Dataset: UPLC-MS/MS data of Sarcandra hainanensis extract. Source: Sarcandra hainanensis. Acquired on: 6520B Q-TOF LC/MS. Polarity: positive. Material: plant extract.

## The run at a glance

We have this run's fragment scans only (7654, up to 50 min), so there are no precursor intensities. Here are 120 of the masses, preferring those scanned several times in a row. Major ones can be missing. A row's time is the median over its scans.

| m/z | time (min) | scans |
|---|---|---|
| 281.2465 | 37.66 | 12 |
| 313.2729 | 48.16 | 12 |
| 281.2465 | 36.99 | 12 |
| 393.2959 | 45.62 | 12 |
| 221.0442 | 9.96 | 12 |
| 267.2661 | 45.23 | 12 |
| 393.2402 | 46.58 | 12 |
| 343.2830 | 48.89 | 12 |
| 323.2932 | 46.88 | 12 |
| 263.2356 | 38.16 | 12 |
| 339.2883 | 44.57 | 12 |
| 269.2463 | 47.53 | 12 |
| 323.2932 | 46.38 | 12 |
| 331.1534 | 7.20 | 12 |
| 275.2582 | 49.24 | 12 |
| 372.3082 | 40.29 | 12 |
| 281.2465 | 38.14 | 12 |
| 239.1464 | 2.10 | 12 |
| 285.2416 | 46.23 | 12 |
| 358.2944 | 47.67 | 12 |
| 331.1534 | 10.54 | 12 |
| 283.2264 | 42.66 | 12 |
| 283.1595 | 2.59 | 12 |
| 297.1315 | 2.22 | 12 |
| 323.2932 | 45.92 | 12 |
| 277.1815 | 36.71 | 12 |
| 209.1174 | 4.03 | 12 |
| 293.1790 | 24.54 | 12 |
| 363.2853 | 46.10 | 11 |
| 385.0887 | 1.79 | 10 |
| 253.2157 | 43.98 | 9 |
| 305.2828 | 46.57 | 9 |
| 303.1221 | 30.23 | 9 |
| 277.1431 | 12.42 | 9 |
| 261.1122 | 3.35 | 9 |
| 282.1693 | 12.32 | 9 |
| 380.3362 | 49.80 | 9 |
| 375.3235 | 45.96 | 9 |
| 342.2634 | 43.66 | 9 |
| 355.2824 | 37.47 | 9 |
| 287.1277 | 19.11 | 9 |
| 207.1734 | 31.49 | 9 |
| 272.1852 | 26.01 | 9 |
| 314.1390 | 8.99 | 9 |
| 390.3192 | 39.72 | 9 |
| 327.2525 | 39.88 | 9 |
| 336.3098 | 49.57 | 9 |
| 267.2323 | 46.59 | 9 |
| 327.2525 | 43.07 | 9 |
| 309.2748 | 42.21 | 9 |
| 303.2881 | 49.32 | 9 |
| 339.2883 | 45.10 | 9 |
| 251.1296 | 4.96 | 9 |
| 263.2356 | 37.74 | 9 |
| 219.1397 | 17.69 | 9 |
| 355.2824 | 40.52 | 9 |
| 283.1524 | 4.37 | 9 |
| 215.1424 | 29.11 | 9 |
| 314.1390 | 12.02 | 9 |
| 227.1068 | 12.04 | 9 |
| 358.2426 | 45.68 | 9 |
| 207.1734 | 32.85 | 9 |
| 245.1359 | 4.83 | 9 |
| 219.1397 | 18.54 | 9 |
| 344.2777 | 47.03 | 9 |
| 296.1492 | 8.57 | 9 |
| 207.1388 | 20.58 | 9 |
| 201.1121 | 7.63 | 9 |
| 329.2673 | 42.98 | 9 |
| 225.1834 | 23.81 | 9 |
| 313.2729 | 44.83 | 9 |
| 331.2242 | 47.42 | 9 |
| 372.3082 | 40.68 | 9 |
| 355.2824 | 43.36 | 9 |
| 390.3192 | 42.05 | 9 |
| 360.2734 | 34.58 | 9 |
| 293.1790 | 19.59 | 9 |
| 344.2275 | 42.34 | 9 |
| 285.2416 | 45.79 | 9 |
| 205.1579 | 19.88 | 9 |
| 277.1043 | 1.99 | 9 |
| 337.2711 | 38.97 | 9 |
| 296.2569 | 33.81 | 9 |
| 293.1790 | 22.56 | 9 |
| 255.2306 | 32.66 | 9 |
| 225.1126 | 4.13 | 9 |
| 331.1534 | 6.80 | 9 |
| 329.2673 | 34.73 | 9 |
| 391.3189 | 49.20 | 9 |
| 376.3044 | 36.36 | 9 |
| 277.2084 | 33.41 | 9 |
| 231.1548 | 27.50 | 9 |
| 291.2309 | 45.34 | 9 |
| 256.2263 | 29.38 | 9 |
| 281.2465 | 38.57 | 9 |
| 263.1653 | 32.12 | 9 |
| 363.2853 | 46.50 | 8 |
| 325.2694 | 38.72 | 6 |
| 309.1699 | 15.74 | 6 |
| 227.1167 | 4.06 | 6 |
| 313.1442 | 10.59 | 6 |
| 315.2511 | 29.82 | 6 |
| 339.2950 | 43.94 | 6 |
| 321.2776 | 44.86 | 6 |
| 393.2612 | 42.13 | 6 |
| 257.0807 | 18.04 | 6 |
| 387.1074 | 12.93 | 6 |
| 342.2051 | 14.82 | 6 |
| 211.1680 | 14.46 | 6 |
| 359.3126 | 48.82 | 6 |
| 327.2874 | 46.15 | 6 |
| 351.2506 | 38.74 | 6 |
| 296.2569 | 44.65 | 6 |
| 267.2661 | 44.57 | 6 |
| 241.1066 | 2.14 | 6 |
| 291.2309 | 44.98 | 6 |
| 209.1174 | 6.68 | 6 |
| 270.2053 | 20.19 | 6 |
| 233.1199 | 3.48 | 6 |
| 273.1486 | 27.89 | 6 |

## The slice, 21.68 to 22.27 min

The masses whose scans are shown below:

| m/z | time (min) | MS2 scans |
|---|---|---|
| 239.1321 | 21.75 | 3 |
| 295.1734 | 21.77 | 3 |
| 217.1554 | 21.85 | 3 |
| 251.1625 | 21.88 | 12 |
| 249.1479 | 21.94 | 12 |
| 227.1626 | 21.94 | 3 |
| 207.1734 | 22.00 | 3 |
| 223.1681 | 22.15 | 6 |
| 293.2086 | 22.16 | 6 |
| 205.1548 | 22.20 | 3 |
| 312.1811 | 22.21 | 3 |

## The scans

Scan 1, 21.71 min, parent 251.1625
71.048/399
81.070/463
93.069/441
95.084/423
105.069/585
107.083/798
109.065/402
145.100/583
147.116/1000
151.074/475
Likely formula C15H22O3 ([M+H]+, ion C15H23O3+). Confidence 0.84.
Annotated peaks:
- 71.048 C4H7O+
- 81.070 C6H9+
- 93.069 C7H9+
- 95.084 C7H11+
- 105.069 C8H9+
- 109.065 C7H9O+
- 147.116 C11H15+
- 151.074 C9H11O2+

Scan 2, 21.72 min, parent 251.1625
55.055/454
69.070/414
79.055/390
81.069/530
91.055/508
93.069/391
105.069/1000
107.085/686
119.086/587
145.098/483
Likely formula C15H22O3 ([M+H]+, ion C15H23O3+). Confidence 0.98.
Annotated peaks:
- 55.055 C4H7+
- 69.070 C5H9+
- 79.055 C6H7+
- 81.069 C6H9+
- 91.055 C7H7+
- 93.069 C7H9+
- 105.069 C8H9+
- 107.085 C8H11+
- 119.086 C9H11+

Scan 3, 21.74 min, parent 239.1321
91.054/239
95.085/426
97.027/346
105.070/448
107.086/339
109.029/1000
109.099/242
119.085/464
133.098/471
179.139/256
Small ions: 107.086 C8H11+, 105.070 C8H9+. No formula scored well. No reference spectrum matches.

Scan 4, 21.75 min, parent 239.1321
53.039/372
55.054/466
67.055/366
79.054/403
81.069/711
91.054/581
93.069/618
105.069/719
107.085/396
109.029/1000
Small ions: 93.069 C7H9+, 91.054 C7H7+, 55.054 C4H7+, 53.039 C4H5+. No formula scored well. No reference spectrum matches.

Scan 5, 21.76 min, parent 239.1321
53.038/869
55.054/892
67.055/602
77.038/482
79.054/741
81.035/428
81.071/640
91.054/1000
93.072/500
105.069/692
Small ions: 81.071 C6H9+, 79.054 C6H7+, 77.038 C6H5+, 67.055 C5H7+, 55.054 C4H7+. No formula scored well. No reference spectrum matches.

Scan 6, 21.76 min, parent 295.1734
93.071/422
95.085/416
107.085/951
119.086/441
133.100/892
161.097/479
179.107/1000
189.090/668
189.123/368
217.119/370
Small ions: 119.086 C9H11+. No formula scored well. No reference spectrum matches.

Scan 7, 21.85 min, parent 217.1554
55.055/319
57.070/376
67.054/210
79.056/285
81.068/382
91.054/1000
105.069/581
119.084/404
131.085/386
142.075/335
The ion is C15H21O+. Confidence 1.00.
Annotated peaks:
- 55.055 C4H7+
- 57.070 C4H9+
- 67.054 C5H7+
- 91.054 C7H7+
- 105.069 C8H9+
- 119.084 C9H11+ loss of C6H10O

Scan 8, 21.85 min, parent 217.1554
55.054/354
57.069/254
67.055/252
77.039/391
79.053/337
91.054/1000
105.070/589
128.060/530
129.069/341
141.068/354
The ion is C15H21O+. Confidence 1.00.
Annotated peaks:
- 55.054 C4H7+
- 57.069 C4H9+
- 67.055 C5H7+
- 77.039 C6H5+
- 79.053 C6H7+
- 91.054 C7H7+
- 105.070 C8H9+

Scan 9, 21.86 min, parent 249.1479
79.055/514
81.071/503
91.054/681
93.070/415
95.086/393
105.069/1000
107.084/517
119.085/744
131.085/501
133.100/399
Likely formula C15H20O3 ([M+H]+, ion C15H21O3+). Confidence 0.91.
Annotated peaks:
- 79.055 C6H7+
- 81.071 C6H9+
- 91.054 C7H7+
- 93.070 C7H9+
- 95.086 C7H11+
- 105.069 C8H9+
- 107.084 C8H11+
- 119.085 C9H11+

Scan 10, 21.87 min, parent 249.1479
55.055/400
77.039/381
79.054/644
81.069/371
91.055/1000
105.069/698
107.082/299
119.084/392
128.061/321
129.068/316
Likely formula C15H20O3 ([M+H]+, ion C15H21O3+). Confidence 0.95.
Annotated peaks:
- 55.055 C4H7+
- 77.039 C6H5+
- 79.054 C6H7+
- 81.069 C6H9+
- 91.055 C7H7+
- 105.069 C8H9+
- 119.084 C9H11+

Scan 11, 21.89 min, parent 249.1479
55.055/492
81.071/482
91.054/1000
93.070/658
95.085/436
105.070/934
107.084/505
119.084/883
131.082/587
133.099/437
Likely formula C15H20O3 ([M+H]+, ion C15H21O3+). Confidence 0.91. Likely class: Prenol lipids.
Annotated peaks:
- 55.055 C4H7+
- 81.071 C6H9+
- 91.054 C7H7+
- 93.070 C7H9+
- 95.085 C7H11+
- 105.070 C8H9+
- 107.084 C8H11+
- 119.084 C9H11+

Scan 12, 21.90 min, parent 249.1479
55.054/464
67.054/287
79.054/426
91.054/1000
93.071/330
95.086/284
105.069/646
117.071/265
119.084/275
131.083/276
The ion is C15H21O3+. Confidence 1.00.
Annotated peaks:
- 55.054 C4H7+
- 67.054 C5H7+
- 79.054 C6H7+
- 91.054 C7H7+
- 93.071 C7H9+
- 95.086 C7H11+
- 105.069 C8H9+
- 117.071 C9H9+
- 119.084 C9H11+

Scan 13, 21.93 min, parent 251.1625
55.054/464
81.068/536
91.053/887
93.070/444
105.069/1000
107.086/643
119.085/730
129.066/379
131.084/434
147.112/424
Likely formula C15H22O3 ([M+H]+, ion C15H23O3+). Confidence 0.88.
Annotated peaks:
- 55.054 C4H7+
- 81.068 C6H9+
- 91.053 C7H7+
- 93.070 C7H9+
- 105.069 C8H9+
- 107.086 C8H11+
- 119.085 C9H11+

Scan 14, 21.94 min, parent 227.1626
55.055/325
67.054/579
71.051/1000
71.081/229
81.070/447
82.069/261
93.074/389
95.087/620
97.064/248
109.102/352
Tentative composition C13H23O3+. Much of the strong signal is not assigned to this ion.

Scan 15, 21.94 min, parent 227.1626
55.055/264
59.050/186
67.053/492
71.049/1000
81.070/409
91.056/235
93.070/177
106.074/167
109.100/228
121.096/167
The ion is C13H23O3+. Confidence 0.93.
Annotated peaks:
- 55.055 C4H7+
- 59.050 C3H7O+
- 67.053 C5H7+
- 71.049 C4H7O+
- 81.070 C6H9+
- 93.070 C7H9+
- 109.100 C8H13+

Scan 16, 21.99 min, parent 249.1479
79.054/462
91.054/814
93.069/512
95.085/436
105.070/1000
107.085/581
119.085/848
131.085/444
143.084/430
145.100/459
Likely formula C15H20O3 ([M+H]+, ion C15H21O3+). Confidence 0.92.
Annotated peaks:
- 79.054 C6H7+
- 91.054 C7H7+
- 93.069 C7H9+
- 95.085 C7H11+
- 105.070 C8H9+
- 107.085 C8H11+
- 119.085 C9H11+
- 143.084 C11H11+

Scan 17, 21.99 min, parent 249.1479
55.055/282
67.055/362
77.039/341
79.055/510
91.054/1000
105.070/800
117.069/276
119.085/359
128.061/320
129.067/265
Likely formula C15H20O3 ([M+H]+, ion C15H21O3+). Confidence 0.96.
Annotated peaks:
- 55.055 C4H7+
- 67.055 C5H7+
- 77.039 C6H5+
- 79.055 C6H7+
- 91.054 C7H7+
- 105.070 C8H9+
- 117.069 C9H9+
- 119.085 C9H11+

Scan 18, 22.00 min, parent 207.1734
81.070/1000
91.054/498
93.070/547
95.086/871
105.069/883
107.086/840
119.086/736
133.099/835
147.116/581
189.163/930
The ion is C14H23O+. Confidence 1.00.
Annotated peaks:
- 81.070 C6H9+
- 91.054 C7H7+
- 93.070 C7H9+
- 95.086 C7H11+
- 105.069 C8H9+
- 107.086 C8H11+
- 119.086 C9H11+ loss of C5H12O
- 147.116 C11H15+ loss of C3H8O
- 189.163 C14H21+ loss of H2O

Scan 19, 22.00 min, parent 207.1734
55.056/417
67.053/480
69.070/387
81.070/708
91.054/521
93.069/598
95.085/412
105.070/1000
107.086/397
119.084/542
The ion is C14H23O+. Confidence 1.00.
Annotated peaks:
- 67.053 C5H7+
- 69.070 C5H9+
- 81.070 C6H9+
- 91.054 C7H7+
- 93.069 C7H9+
- 95.085 C7H11+
- 105.070 C8H9+
- 107.086 C8H11+
- 119.084 C9H11+ loss of C5H12O

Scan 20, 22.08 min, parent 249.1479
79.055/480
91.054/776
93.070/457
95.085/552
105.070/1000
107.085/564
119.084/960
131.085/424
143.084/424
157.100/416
Likely formula C15H20O3 ([M+H]+, ion C15H21O3+). Confidence 0.92.
Annotated peaks:
- 79.055 C6H7+
- 91.054 C7H7+
- 93.070 C7H9+
- 95.085 C7H11+
- 105.070 C8H9+
- 107.085 C8H11+
- 119.084 C9H11+
- 143.084 C11H11+
- 157.100 C12H13+ loss of C3H8O3

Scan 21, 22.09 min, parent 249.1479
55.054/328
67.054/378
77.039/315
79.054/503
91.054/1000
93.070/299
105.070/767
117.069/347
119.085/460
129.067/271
Likely formula C15H20O3 ([M+H]+, ion C15H21O3+). Confidence 0.96. Likely class: Prenol lipids.
Annotated peaks:
- 55.054 C4H7+
- 67.054 C5H7+
- 77.039 C6H5+
- 79.054 C6H7+
- 91.054 C7H7+
- 93.070 C7H9+
- 105.070 C8H9+
- 117.069 C9H9+
- 119.085 C9H11+

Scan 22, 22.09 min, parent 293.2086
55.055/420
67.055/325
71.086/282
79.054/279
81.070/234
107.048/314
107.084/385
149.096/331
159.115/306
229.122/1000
Likely formula C18H28O3 ([M+H]+, ion C18H29O3+). Confidence 0.73.
Annotated peaks:
- 55.055 C4H7+
- 67.055 C5H7+
- 71.086 C5H11+
- 79.054 C6H7+
- 81.070 C6H9+
- 107.048 C7H7O+
- 107.084 C8H11+
- 149.096 C10H13O+
- 159.115 C12H15+

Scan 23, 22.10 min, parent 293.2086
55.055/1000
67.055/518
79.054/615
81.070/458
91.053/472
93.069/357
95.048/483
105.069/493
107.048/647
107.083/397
The ion is C18H29O3+. Confidence 1.00.
Annotated peaks:
- 55.055 C4H7+
- 67.055 C5H7+
- 79.054 C6H7+
- 81.070 C6H9+
- 91.053 C7H7+
- 93.069 C7H9+
- 95.048 C6H7O+
- 105.069 C8H9+
- 107.048 C7H7O+

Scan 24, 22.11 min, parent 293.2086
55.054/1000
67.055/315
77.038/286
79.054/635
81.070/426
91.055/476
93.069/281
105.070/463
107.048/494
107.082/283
The ion is C18H29O3+. Confidence 1.00.
Annotated peaks:
- 55.054 C4H7+
- 67.055 C5H7+
- 77.038 C6H5+
- 79.054 C6H7+
- 81.070 C6H9+
- 91.055 C7H7+
- 93.069 C7H9+
- 105.070 C8H9+
- 107.048 C7H7O+

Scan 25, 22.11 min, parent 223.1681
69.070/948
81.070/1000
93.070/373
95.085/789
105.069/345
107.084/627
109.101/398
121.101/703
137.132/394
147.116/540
The ion is C14H23O2+. Confidence 1.00.
Annotated peaks:
- 69.070 C5H9+
- 81.070 C6H9+
- 93.070 C7H9+
- 95.085 C7H11+
- 105.069 C8H9+
- 107.084 C8H11+
- 109.101 C8H13+
- 137.132 C10H17+ loss of C4H6O2
- 147.116 C11H15+ loss of C3H8O2

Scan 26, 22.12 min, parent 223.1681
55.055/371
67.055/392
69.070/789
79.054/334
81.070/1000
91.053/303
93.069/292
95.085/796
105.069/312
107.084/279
The ion is C14H23O2+. Confidence 0.98.
Candidates for C14H22O2 [M+H]+, with the chance of each:
- 3-methyl-2-(3-oxobutyl)-6-prop-1-en-2-ylcyclohexan-1-one, C=C(C)C1CCC(C)C(CCC(C)=O)C1=O (7%)
- 1,7,7-trimethyl-3-(3-oxobutyl)bicyclo[2.2.1]heptan-2-one, CC(=O)CCC1C(=O)C2(C)CCC1C2(C)C (6%)
- not listed (87%)
Annotated peaks:
- 55.055 C4H7+
- 67.055 C5H7+
- 69.070 C5H9+
- 79.054 C6H7+
- 81.070 C6H9+
- 91.053 C7H7+
- 93.069 C7H9+
- 95.085 C7H11+
- 105.069 C8H9+
- 107.084 C8H11+

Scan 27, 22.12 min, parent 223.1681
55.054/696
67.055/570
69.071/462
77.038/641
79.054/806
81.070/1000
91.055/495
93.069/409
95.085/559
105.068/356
The ion is C14H23O2+. Confidence 0.99.
Annotated peaks:
- 55.054 C4H7+
- 67.055 C5H7+
- 69.071 C5H9+
- 77.038 C6H5+
- 79.054 C6H7+
- 81.070 C6H9+
- 91.055 C7H7+
- 93.069 C7H9+
- 95.085 C7H11+
- 105.068 C8H9+

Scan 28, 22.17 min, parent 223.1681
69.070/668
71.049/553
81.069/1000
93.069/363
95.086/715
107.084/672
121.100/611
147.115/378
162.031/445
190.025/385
The ion is C14H23O2+. Confidence 1.00.
Annotated peaks:
- 69.070 C5H9+
- 71.049 C4H7O+
- 81.069 C6H9+
- 93.069 C7H9+
- 95.086 C7H11+
- 107.084 C8H11+
- 147.115 C11H15+ loss of C3H8O2

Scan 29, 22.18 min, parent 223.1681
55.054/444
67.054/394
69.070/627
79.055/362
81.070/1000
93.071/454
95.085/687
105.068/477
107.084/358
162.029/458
Likely formula C14H22O2 ([M+H]+, ion C14H23O2+). Confidence 0.82.
Annotated peaks:
- 55.054 C4H7+
- 67.054 C5H7+
- 69.070 C5H9+
- 79.055 C6H7+
- 81.070 C6H9+
- 93.071 C7H9+
- 95.085 C7H11+
- 105.068 C8H9+
- 107.084 C8H11+

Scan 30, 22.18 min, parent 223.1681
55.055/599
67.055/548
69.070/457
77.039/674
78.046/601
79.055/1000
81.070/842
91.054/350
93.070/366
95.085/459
The ion is C14H23O2+. Confidence 0.99.
Annotated peaks:
- 55.055 C4H7+
- 67.055 C5H7+
- 69.070 C5H9+
- 77.039 C6H5+
- 79.055 C6H7+
- 81.070 C6H9+
- 91.054 C7H7+
- 93.070 C7H9+
- 95.085 C7H11+

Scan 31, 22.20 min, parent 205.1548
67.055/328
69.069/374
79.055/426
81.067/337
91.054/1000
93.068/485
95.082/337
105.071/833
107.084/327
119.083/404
Small ions: 69.069 C5H9+. No formula scored well. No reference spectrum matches.

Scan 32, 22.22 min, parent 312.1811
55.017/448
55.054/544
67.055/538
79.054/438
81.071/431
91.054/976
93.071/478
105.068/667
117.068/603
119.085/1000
Small ions: 93.071 C7H9+, 91.054 C7H7+, 81.071 C6H9+, 67.055 C5H7+, 55.054 C4H7+, 55.017 C3H3O+. Candidate ion formulas, none certain: C16H26NO5+ 0.36. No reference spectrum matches.

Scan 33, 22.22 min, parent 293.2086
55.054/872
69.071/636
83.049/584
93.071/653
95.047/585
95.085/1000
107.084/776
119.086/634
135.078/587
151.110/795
The ion is C18H29O3+. Confidence 0.95.
Annotated peaks:
- 55.054 C4H7+
- 69.071 C5H9+
- 83.049 C5H7O+
- 93.071 C7H9+
- 95.047 C6H7O+
- 95.085 C7H11+
- 107.084 C8H11+
- 119.086 C9H11+
- 151.110 C10H15O+

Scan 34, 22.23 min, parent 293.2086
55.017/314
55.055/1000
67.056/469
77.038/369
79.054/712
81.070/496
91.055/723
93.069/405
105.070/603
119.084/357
The ion is C18H29O3+. Confidence 0.99.
Annotated peaks:
- 55.017 C3H3O+
- 55.055 C4H7+
- 77.038 C6H5+
- 79.054 C6H7+
- 81.070 C6H9+
- 91.055 C7H7+
- 93.069 C7H9+
- 105.070 C8H9+
- 119.084 C9H11+

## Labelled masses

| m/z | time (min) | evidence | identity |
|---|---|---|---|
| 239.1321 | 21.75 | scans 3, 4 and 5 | unknown |
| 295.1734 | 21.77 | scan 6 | unknown |
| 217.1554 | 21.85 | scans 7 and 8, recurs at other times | C15H21O+ (perhaps background, or a peak's tail) |
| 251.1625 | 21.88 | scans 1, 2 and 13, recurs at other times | probably C15H22O3 [M+H]+ (perhaps background, or a peak's tail) |
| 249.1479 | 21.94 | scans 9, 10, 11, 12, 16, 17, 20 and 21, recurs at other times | probably C15H20O3 [M+H]+ (perhaps background, or a peak's tail) |
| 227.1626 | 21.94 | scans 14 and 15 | tentatively C13H23O3+ (the spectrum may be mixed) |
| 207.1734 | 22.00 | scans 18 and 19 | C14H23O+ |
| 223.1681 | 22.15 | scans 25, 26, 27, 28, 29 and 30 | probably C14H22O2 [M+H]+ |
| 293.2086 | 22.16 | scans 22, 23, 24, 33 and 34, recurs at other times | probably C18H28O3 [M+H]+ (perhaps background, or a peak's tail) |
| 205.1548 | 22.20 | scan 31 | unknown |
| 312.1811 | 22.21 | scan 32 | unknown |